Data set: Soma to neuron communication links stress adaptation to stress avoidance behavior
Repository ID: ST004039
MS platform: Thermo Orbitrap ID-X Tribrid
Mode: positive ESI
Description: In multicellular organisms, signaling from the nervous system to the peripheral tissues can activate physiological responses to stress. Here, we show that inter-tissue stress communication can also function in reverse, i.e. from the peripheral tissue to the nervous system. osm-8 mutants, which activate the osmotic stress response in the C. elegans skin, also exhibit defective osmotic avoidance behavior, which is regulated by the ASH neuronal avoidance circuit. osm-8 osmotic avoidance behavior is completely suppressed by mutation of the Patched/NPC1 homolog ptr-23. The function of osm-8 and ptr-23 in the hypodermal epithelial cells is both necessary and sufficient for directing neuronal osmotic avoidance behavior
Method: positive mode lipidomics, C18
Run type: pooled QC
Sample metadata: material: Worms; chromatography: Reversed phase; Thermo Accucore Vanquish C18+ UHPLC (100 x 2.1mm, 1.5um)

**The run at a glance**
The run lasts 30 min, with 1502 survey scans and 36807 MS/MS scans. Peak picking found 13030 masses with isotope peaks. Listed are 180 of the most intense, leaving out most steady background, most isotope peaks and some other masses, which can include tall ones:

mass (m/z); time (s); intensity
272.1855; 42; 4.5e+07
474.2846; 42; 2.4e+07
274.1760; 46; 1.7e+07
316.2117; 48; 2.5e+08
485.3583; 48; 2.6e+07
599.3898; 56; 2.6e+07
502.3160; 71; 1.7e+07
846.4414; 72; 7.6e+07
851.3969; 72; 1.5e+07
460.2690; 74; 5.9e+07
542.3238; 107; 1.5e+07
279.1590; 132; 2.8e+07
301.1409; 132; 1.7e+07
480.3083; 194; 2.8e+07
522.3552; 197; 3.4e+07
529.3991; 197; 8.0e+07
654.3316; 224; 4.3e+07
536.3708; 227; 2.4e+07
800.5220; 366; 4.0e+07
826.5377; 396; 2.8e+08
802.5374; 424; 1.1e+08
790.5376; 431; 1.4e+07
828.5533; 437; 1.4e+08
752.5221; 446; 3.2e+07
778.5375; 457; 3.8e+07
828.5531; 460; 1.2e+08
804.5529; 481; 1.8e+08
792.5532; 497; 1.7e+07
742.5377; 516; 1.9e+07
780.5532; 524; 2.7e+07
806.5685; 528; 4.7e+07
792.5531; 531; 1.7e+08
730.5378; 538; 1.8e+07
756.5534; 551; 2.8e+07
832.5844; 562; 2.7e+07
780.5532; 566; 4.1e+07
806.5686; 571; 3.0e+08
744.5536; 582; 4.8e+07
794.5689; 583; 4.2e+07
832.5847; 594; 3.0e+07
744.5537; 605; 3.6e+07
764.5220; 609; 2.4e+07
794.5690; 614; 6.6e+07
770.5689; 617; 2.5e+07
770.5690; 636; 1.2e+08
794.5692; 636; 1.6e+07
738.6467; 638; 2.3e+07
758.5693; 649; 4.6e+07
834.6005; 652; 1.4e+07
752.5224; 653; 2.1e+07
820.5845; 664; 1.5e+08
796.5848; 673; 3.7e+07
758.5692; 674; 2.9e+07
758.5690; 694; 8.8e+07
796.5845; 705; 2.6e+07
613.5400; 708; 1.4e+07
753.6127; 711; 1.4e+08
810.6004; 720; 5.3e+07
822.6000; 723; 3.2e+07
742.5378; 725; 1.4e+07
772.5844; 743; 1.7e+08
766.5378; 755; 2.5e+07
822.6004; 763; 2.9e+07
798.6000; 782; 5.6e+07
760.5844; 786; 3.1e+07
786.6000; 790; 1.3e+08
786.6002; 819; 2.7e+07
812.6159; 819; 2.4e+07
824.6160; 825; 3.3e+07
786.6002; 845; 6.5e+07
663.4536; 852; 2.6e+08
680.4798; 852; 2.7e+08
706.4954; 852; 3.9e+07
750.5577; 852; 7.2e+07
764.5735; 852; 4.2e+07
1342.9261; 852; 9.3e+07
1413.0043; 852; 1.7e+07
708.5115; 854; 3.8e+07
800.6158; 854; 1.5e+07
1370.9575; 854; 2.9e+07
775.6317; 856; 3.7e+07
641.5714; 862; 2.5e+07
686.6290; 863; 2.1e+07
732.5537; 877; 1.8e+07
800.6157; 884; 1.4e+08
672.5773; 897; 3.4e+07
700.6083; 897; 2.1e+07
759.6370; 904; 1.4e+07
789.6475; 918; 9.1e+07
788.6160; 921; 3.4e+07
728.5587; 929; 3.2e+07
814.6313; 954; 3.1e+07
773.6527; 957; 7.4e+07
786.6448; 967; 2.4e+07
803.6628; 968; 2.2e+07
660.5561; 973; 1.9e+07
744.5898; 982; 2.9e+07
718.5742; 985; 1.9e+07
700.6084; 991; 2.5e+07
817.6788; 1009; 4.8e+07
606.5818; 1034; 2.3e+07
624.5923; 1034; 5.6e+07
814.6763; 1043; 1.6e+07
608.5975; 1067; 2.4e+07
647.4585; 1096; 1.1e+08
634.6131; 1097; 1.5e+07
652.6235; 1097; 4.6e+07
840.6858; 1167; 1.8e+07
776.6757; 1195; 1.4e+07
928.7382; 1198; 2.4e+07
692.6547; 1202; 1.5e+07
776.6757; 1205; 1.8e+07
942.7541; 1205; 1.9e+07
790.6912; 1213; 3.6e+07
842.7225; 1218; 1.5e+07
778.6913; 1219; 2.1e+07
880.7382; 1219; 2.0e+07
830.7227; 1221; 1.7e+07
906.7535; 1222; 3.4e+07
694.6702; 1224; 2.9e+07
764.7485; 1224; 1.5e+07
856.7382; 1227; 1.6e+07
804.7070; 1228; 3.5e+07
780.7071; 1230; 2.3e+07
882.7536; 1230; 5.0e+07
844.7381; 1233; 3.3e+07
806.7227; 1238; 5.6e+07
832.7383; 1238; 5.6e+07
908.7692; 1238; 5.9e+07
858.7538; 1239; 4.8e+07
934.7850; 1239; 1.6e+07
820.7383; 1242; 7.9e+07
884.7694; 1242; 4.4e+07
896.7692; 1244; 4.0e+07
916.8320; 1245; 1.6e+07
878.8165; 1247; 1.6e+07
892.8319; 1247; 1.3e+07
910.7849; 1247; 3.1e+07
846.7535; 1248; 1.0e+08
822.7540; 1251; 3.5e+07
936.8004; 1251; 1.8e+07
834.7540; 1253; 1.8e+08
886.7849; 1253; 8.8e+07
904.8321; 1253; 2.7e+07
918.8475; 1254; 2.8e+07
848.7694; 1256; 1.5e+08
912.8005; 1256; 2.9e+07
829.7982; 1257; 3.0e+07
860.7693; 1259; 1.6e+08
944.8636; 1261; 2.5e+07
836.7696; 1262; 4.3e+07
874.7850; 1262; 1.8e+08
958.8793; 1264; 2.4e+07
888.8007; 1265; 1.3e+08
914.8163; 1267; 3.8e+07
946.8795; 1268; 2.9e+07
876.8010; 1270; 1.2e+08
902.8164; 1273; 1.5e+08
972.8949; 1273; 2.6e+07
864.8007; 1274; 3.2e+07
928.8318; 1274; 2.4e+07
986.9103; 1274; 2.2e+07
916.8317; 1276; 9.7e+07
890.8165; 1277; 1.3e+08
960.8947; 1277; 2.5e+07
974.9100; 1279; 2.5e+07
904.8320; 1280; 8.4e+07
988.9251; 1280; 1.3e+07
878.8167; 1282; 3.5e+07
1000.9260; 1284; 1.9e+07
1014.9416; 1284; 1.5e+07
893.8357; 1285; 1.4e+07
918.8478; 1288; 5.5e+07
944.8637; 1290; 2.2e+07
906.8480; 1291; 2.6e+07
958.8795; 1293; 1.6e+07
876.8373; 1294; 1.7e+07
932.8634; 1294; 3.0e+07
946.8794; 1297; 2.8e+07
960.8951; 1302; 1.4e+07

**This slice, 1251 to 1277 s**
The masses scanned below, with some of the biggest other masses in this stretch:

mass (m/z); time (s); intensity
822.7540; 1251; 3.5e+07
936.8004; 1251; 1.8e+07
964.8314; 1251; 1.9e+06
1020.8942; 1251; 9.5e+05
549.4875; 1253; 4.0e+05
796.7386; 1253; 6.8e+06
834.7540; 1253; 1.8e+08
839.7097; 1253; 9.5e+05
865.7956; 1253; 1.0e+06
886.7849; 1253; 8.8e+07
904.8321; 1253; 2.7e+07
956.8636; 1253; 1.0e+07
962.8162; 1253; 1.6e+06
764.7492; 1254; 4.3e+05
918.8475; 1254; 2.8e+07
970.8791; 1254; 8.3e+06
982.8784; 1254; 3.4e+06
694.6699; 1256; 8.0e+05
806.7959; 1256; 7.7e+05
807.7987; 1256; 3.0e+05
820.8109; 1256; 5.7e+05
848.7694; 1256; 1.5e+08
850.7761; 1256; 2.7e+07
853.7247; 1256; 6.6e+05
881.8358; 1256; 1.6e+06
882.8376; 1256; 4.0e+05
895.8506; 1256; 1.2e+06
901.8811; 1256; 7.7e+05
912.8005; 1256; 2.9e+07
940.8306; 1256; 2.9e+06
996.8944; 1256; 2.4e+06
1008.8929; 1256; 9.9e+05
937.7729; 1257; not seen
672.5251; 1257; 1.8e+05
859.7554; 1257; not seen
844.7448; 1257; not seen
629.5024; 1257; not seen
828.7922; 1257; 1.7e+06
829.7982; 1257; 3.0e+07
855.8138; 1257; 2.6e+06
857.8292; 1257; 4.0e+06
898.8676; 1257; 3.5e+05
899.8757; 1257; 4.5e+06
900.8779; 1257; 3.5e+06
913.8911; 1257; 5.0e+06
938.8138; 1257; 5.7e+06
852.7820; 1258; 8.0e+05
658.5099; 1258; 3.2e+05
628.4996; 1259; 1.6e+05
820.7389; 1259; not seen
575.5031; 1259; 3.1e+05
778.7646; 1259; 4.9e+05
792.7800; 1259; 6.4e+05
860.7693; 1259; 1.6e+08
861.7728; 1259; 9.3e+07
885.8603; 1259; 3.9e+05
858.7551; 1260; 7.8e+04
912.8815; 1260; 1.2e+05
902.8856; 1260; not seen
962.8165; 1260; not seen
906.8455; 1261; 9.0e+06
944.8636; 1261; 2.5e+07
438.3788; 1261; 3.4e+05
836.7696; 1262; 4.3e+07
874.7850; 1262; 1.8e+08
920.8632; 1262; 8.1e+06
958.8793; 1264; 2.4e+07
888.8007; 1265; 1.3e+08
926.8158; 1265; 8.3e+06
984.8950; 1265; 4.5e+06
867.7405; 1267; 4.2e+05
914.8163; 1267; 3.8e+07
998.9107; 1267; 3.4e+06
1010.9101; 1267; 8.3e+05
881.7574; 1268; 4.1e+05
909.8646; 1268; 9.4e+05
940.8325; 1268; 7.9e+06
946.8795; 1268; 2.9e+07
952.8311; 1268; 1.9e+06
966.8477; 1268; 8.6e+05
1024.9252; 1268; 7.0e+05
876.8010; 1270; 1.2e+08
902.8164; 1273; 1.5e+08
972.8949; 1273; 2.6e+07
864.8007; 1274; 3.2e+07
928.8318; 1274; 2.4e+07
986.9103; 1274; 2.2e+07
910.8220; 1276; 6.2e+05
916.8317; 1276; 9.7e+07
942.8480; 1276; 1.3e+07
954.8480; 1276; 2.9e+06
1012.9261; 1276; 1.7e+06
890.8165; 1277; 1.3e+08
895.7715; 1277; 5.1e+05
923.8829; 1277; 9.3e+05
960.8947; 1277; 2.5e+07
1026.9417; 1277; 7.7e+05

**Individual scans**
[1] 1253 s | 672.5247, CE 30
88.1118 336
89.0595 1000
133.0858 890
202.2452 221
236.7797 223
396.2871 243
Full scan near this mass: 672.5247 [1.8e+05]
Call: Best ion formula, uncertain: C34H74NO11+. (p = 0.53).
Peak assignments:
  89.0595 = C4H9O2+
  133.0858 = C6H13O3+

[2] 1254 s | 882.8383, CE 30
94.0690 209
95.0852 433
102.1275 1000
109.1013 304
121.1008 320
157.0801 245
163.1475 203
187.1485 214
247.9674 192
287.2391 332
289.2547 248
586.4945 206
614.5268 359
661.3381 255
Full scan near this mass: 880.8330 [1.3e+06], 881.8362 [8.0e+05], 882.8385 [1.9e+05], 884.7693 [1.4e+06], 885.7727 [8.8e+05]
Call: By mass alone: 163.1475 C12H19+, 121.1008 C9H13+, 109.1013 C8H13+, 102.1275 C6H16N+, 95.0852 C7H11+.

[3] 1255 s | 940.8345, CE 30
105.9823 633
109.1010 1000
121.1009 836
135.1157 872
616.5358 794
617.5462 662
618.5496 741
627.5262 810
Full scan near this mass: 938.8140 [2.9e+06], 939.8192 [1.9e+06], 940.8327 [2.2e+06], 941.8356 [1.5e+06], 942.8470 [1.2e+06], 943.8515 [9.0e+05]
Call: Best ion formula, uncertain: C60H110NO6+. A better scan would help confirm this.

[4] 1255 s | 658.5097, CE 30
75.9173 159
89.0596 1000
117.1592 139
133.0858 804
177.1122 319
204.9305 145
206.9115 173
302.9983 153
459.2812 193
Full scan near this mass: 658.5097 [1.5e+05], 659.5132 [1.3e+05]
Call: By mass alone: 133.0858 C6H13O3+, 89.0596 C4H9O2+.

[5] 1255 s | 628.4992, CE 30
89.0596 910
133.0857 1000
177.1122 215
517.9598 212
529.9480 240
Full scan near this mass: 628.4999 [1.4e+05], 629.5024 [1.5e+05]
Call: By mass alone: 133.0857 C6H13O3+, 89.0596 C4H9O2+.

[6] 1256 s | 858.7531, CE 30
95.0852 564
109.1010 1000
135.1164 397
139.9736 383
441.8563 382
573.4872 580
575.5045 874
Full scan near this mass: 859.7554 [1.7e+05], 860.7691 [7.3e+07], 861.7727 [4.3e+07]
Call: Ion formula C52H101NNaO6+; adduct and structure open. This ion alone may not settle the call.

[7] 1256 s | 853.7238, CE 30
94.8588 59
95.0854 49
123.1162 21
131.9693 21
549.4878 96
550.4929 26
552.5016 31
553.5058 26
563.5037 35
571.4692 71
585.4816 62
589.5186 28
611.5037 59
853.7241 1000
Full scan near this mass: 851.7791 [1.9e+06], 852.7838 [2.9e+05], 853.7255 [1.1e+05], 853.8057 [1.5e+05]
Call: C53H98NaO6+; most likely C53H98O6 as [M+Na]+. No structure assigned. (p = 0.87) Likely class: Glycerolipids. The spectrum may be mixed.
Peak assignments:
  95.0854 = C7H11+
  123.1162 = C9H15+
  131.9693 = C3O6+•
  549.4878 = C35H65O4+
  563.5037 = C36H67O4+
  571.4692 = C35H64NaO4+
  589.5186 = C38H69O4+
  853.7241 = precursor

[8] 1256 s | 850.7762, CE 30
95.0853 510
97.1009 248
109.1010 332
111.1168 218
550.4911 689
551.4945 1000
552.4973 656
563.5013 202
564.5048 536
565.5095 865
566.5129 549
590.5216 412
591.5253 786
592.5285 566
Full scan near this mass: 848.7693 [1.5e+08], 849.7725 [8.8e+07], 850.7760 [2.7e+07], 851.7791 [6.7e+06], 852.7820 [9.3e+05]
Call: Ion formula C53H102NO6+; adduct and structure open. What was isolated is the M+2 isotope of that ion.

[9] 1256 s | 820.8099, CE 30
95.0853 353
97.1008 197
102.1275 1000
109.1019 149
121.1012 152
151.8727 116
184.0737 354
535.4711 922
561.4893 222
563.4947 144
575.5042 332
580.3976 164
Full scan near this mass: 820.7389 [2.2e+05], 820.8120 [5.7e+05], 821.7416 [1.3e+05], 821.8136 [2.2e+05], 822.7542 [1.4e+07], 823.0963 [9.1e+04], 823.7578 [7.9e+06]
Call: By mass alone: 121.1012 C9H13+, 102.1275 C6H16N+, 97.1008 C7H13+, 95.0853 C7H11+.

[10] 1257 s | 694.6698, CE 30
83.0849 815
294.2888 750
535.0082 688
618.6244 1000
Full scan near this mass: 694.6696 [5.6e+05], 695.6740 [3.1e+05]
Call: Ion formula C44H88NO4+; adduct and structure open. A better scan would help confirm this.

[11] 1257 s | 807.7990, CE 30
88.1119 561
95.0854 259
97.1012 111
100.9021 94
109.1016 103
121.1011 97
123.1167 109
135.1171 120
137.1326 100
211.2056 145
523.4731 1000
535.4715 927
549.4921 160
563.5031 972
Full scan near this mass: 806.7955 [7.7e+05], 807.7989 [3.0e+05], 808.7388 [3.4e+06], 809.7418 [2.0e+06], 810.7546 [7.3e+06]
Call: By mass alone: 137.1326 C10H17+, 135.1171 C10H15+, 123.1167 C9H15+, 121.1011 C9H13+, 97.1012 C7H13+, 95.0854 C7H11+, 88.1119 C5H14N+.

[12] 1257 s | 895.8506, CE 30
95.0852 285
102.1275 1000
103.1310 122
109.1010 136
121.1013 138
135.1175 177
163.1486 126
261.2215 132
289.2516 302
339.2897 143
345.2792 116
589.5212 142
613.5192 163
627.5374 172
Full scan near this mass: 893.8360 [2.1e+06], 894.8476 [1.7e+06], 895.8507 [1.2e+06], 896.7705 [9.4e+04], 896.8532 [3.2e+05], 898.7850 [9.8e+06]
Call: Best ion formula, uncertain: C56H112NO6+. What was isolated is the M+1 isotope of that ion. (p = 0.81)

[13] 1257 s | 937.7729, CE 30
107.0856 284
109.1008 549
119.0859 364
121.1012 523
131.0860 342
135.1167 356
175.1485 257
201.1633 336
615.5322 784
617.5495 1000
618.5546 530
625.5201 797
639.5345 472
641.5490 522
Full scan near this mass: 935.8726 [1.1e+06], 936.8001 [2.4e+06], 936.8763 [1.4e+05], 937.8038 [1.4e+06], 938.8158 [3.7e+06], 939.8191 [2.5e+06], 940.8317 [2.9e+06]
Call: By mass alone: 135.1167 C10H15+, 121.1012 C9H13+, 109.1008 C8H13+, 107.0856 C8H11+.

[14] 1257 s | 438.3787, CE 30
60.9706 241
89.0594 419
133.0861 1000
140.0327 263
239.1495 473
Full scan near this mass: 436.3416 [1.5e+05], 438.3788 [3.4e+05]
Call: Best ion formula, uncertain: C23H52NO6+. (p = 0.82).
Structure candidates for C23H48O6 [M+NH4]+, most likely first:
  9% 2-[2-[2-[2-(2-tridecoxyethoxy)ethoxy]ethoxy]ethoxy]ethanol, CCCCCCCCCCCCCOCCOCCOCCOCCOCCO
  7% CC(C)CC(C)CCCC(C)CCOCCOCCOCCOCCOCCO
  5% CCC(CCCCCCOCCOCCOCCOCCOCCO)CC(C)C
  79% not listed

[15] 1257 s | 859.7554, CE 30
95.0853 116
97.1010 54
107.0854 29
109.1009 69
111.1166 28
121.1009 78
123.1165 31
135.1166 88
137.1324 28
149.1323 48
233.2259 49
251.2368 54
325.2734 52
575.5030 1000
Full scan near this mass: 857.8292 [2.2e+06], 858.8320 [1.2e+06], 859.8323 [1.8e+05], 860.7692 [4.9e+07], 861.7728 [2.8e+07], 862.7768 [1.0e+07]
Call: Best ion formula, uncertain: C54H100NO6+.

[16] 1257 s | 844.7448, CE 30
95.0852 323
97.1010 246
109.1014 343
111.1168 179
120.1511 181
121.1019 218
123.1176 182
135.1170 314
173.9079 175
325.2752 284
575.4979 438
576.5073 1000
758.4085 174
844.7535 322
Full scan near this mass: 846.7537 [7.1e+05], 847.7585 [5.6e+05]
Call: Best ion formula, uncertain: C54H99O6+. What was isolated is the M+1 isotope of that ion.

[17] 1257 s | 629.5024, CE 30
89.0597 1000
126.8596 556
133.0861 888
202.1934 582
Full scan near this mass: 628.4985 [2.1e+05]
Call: Best ion formula, uncertain: C32H70NO10+. What was isolated is the M+1 isotope of that ion. (p = 0.70)

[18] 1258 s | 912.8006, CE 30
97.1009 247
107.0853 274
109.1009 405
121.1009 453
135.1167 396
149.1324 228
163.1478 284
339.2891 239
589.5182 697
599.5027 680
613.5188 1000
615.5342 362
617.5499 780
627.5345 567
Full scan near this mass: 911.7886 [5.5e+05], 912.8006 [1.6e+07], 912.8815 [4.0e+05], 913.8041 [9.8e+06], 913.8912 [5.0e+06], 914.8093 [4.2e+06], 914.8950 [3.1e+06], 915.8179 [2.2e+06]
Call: Ion formula C58H106NO6+; adduct and structure open. (p = 0.99).
Peak assignments:
  97.1009 = C7H13+
  107.0853 = C8H11+
  109.1009 = C8H13+
  121.1009 = C9H13+
  135.1167 = C10H15+
  149.1324 = C11H17+
  163.1478 = C12H19+
  339.2891 = C21H39O3+
  589.5182 = C38H69O4+
  599.5027 = C39H67O4+
  613.5188 = C40H69O4+
  615.5342 = C40H71O4+
  617.5499 = C40H73O4+
  627.5345 = C41H71O4+

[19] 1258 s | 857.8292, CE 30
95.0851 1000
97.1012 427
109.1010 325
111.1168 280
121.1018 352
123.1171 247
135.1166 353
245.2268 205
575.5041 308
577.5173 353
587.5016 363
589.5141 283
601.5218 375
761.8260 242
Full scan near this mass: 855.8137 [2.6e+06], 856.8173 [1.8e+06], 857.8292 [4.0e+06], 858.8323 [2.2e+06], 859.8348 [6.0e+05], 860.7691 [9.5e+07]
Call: By mass alone: 135.1166 C10H15+, 111.1168 C8H15+, 109.1010 C8H13+, 97.1012 C7H13+, 95.0851 C7H11+.

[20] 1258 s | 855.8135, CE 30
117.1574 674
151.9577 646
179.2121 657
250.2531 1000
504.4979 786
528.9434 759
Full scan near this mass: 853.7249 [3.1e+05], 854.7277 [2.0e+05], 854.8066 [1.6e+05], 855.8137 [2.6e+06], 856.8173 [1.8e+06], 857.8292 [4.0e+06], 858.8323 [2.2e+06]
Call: Best ion formula, uncertain: C52H107N2O6+. This ion alone may not settle the call.

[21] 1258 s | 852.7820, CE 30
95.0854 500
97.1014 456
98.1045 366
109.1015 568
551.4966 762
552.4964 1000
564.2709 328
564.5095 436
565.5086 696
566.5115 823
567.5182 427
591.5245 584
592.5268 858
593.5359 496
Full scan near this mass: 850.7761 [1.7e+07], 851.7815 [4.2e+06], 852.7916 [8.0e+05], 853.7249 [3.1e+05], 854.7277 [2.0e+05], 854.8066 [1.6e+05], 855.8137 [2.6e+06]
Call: By mass alone: 97.1014 C7H13+, 95.0854 C7H11+.

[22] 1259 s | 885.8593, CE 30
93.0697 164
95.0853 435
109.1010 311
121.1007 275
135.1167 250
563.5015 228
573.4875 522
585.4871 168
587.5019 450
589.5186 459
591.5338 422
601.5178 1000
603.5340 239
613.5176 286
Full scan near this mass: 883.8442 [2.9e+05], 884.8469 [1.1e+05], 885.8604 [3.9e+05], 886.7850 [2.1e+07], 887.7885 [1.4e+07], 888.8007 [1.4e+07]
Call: By mass alone: 135.1167 C10H15+, 121.1007 C9H13+, 109.1010 C8H13+, 95.0853 C7H11+, 93.0697 C7H9+.

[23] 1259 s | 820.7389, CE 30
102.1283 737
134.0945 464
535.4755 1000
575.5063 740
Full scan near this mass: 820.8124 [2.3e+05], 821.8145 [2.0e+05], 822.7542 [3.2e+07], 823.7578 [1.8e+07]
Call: Best ion formula, uncertain: C51H98NO6+.

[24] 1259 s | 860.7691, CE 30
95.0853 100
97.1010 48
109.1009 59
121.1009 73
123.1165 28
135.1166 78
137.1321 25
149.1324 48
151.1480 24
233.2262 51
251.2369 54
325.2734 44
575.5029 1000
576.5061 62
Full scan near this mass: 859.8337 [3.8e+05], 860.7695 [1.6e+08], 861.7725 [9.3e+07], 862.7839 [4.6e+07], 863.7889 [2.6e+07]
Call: triacylglycerol; TG 51:3; C54H98O6; [M+NH4]+.
Peak assignments:
  95.0853 = C7H11+
  97.1010 = C7H13+
  109.1009 = C8H13+
  121.1009 = C9H13+
  135.1166 = C10H15+
  149.1324 = C11H17+
  233.2262 = C17H29+
  251.2369 = C17H31O+
  325.2734 = C20H37O3+
  575.5029 = C37H67O4+

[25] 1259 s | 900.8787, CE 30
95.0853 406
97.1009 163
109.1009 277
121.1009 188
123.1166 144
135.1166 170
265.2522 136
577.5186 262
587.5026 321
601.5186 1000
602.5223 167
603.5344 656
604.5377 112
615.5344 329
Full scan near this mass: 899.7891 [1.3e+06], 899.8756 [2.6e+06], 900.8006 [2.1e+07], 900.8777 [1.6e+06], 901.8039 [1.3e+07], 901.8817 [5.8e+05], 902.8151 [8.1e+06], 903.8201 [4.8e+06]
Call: By mass alone: 135.1166 C10H15+, 123.1166 C9H15+, 121.1009 C9H13+, 109.1009 C8H13+, 97.1009 C7H13+, 95.0853 C7H11+. The spectrum may be mixed.

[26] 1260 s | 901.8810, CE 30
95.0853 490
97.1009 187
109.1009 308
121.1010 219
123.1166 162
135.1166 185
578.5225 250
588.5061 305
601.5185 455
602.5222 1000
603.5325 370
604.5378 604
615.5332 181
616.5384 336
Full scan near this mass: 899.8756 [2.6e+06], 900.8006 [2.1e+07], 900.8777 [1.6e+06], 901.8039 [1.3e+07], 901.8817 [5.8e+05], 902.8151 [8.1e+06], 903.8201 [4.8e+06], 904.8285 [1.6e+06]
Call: By mass alone: 135.1166 C10H15+, 123.1166 C9H15+, 121.1010 C9H13+, 109.1009 C8H13+, 97.1009 C7H13+, 95.0853 C7H11+. The spectrum may be mixed.

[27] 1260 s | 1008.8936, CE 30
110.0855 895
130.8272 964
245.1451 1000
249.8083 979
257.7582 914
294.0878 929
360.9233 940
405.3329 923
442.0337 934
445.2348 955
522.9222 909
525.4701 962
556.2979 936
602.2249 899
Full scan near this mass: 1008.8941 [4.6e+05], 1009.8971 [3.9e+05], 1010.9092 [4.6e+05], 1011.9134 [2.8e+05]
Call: Best ion formula, uncertain: C65H118NO6+. A better scan would help confirm this. Much of the strong signal is not assigned to this ion.

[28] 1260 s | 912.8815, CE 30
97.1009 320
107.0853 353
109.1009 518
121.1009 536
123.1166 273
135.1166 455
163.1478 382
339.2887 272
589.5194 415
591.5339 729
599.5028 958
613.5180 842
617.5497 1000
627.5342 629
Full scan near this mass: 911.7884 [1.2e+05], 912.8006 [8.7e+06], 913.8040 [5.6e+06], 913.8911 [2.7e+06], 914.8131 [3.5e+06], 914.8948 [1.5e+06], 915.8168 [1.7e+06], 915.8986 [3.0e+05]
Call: By mass alone: 163.1478 C12H19+, 135.1166 C10H15+, 123.1166 C9H15+, 121.1009 C9H13+, 109.1009 C8H13+, 107.0853 C8H11+, 97.1009 C7H13+. The spectrum may be mixed.

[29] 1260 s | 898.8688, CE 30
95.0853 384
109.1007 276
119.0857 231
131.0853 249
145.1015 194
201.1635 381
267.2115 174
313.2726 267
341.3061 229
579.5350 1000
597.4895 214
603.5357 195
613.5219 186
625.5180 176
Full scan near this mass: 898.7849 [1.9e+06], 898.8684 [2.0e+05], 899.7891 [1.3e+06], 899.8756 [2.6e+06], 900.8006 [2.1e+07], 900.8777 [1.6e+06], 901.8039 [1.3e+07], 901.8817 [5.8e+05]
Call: By mass alone: 131.0853 C10H11+, 119.0857 C9H11+, 109.1007 C8H13+, 95.0853 C7H11+. The spectrum may be mixed.

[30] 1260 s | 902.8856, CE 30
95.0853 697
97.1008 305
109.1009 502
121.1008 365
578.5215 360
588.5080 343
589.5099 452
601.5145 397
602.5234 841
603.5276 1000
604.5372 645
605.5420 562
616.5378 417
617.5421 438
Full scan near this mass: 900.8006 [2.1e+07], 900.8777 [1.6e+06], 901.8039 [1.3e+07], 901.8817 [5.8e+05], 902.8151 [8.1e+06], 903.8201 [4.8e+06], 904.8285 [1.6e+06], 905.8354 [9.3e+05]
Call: By mass alone: 121.1008 C9H13+, 109.1009 C8H13+, 97.1008 C7H13+, 95.0853 C7H11+.

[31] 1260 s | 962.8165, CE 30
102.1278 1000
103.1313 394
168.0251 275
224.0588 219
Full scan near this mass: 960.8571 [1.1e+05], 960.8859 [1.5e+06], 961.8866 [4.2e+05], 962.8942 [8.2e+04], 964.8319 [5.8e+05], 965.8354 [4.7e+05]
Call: Best ion formula, uncertain: C62H108NO6+. (p = 0.90)

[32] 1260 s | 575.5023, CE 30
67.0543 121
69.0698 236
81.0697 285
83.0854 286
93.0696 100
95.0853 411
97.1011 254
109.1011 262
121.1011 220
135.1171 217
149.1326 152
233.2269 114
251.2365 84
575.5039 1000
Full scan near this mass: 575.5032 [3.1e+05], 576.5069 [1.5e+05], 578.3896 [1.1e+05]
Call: Comes out with scan 24, whose fragments include this mass, so it may be a piece broken off in the ion source. Without that clue: Ion formula C37H67O4+; adduct and structure open. (p = 0.99).
Peak assignments:
  67.0543 = C5H7+
  69.0698 = C5H9+
  81.0697 = C6H9+
  83.0854 = C6H11+
  93.0696 = C7H9+
  95.0853 = C7H11+
  97.1011 = C7H13+
  109.1011 = C8H13+
  121.1011 = C9H13+
  135.1171 = C10H15+
  149.1326 = C11H17+
  233.2269 = C17H29+
  251.2365 = C17H31O+
  575.5039 = precursor

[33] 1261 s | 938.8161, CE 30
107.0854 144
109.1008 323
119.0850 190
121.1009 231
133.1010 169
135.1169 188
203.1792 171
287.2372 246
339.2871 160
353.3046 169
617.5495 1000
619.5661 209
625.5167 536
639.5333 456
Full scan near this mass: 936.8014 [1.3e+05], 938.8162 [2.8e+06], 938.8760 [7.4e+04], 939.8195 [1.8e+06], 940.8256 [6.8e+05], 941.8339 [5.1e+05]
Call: C60H108NO6+; most likely C60H104O6 as [M+NH4]+. No structure assigned. (p = 1.00).
Peak assignments:
  107.0854 = C8H11+
  109.1008 = C8H13+
  119.0850 = C9H11+
  121.1009 = C9H13+
  133.1010 = C10H13+
  135.1169 = C10H15+
  203.1792 = C15H23+
  287.2372 = C20H31O+
  353.3046 = C22H41O3+
  617.5495 = C40H73O4+
  619.5661 = C40H75O4+
  625.5167 = C41H69O4+
  639.5333 = C42H71O4+

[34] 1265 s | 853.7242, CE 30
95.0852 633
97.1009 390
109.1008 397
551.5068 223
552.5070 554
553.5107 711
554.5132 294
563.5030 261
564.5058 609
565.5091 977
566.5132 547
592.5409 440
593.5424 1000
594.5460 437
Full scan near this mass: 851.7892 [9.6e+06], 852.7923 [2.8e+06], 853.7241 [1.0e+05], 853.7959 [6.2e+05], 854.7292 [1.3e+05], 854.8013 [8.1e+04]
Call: By mass alone: 109.1008 C8H13+, 97.1009 C7H13+, 95.0852 C7H11+. The spectrum may be mixed.

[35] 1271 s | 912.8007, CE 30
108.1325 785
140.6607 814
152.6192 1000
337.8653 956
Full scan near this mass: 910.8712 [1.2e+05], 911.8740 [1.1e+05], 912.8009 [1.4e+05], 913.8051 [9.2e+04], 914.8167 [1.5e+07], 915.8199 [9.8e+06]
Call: Best ion formula, uncertain: C58H106NO6+. A better scan would help confirm this. Much of the strong signal is not assigned to this ion.

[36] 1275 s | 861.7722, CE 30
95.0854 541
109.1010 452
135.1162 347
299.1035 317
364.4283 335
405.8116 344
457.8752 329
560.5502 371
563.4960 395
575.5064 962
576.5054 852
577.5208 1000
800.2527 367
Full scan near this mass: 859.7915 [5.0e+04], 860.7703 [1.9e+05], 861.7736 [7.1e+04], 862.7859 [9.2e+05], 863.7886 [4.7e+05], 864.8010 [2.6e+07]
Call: Best ion formula, uncertain: C54H102NO6+. What was isolated is the M+1 isotope of that ion.

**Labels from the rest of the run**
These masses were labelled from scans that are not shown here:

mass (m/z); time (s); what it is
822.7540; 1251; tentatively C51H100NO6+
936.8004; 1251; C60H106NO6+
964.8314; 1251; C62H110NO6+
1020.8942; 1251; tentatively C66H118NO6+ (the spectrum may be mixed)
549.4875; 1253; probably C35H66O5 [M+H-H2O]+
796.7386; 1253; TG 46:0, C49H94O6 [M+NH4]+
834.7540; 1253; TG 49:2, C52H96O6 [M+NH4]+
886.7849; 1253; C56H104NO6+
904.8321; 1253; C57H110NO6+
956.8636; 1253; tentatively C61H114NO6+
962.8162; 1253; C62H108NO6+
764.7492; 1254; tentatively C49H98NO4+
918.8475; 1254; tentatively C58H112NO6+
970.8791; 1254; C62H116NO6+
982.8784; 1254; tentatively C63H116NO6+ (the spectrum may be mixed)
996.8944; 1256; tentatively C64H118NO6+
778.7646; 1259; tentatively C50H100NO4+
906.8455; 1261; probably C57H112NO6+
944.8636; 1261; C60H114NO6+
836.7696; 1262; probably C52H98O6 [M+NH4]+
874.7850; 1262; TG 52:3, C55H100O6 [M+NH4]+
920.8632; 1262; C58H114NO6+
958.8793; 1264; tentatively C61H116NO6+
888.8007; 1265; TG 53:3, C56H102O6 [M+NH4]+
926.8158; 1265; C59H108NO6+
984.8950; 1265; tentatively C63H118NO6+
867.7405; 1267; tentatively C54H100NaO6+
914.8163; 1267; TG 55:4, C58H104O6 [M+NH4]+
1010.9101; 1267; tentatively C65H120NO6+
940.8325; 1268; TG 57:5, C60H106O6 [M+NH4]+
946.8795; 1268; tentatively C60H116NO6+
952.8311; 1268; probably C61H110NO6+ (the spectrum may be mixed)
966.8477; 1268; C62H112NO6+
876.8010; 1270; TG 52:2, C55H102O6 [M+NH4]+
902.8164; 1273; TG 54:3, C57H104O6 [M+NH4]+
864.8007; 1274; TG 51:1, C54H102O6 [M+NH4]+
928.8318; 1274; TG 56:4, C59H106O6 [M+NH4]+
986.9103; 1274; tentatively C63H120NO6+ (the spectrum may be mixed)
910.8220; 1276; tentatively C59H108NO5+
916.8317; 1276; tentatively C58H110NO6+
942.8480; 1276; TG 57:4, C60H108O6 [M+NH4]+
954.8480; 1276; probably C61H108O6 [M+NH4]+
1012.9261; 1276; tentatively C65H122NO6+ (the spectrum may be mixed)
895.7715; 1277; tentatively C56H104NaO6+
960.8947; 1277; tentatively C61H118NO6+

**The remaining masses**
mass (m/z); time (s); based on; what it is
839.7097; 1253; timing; probably [M+Na]+ of the molecule that gives 834.7540 (TG 49:2)
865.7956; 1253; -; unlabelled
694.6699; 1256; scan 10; probably C44H88NO4+
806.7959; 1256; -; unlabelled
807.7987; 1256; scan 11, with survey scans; probably an isotope peak of 806.7959
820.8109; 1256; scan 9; unlabelled
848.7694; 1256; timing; probably [M+NH4]+ of the molecule that gives 853.7247 (C53H98O6)
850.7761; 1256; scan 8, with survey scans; probably an isotope peak of 848.7694
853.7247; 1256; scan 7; probably C53H98O6 [M+Na]+ (the spectrum may be mixed)
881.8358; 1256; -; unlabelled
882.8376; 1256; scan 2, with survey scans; probably an isotope peak of 881.8358
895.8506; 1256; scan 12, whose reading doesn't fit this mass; unlabelled
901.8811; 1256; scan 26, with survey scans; probably an isotope peak of 899.8757
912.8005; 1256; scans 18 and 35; C58H106NO6+
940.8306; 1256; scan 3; tentatively C60H110NO6+
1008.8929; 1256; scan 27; tentatively C65H118NO6+ (the spectrum may be mixed)
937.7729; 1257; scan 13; unlabelled
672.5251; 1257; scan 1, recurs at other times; tentatively C34H74NO11+ (perhaps background, or a peak's tail)
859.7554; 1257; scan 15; perhaps an isotope peak of C54H100NO6+ (not in the survey scan, so doubtful)
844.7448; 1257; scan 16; perhaps an isotope peak of C54H99O6+ (not in the survey scan, so doubtful)
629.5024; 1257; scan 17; perhaps an isotope peak of C32H70NO10+ (not in the survey scan, so doubtful)
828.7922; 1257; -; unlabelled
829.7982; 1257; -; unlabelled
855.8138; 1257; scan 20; tentatively C52H107N2O6+
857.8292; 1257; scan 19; unlabelled
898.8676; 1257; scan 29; unlabelled
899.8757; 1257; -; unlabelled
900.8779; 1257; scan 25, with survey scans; probably an isotope peak of 899.8757
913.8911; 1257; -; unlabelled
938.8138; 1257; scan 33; probably C60H104O6 [M+NH4]+
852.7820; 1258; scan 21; unlabelled
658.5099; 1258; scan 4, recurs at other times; unlabelled (perhaps background, or a peak's tail)
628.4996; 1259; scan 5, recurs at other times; unlabelled (perhaps background, or a peak's tail)
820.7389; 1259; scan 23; tentatively C51H98NO6+ (not in the survey scan, so doubtful)
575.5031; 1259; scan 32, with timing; C37H67O4+, probably an in-source fragment of the molecule that gives 860.7693 (TG 51:3)
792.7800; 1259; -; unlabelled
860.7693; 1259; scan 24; TG 51:3, C54H98O6 [M+NH4]+
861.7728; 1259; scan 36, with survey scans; probably an isotope peak of 860.7693
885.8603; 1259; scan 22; unlabelled
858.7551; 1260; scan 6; probably C52H101NNaO6+
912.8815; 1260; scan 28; unlabelled
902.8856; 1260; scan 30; unlabelled
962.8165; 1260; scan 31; tentatively C62H108NO6+ (not in the survey scan, so doubtful)
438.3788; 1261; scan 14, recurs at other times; tentatively C23H52NO6+ (perhaps background, or a peak's tail)
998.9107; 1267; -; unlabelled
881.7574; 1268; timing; probably [M+Na]+ of the molecule that gives 876.8010 (TG 52:2)
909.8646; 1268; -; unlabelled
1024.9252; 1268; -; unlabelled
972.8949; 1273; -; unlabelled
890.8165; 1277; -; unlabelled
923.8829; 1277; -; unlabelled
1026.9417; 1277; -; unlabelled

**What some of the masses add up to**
- At 1253 s, 2 masses probably come from one molecule, TG 49:2 (C52H96O6): 834.7540 [M+NH4]+ and 839.7097 [M+Na]+.
- At 1256 s, 2 masses probably come from one molecule, C53H98O6: 853.7247 [M+Na]+ and 848.7694 [M+NH4]+.
- At 1259 s, 2 masses probably come from one molecule, TG 51:3 (C54H98O6): 860.7693 [M+NH4]+ and 575.5031 fragment.
- At 1270 s, 2 masses probably come from one molecule, TG 52:2 (C55H102O6): 876.8010 [M+NH4]+ and 881.7574 [M+Na]+.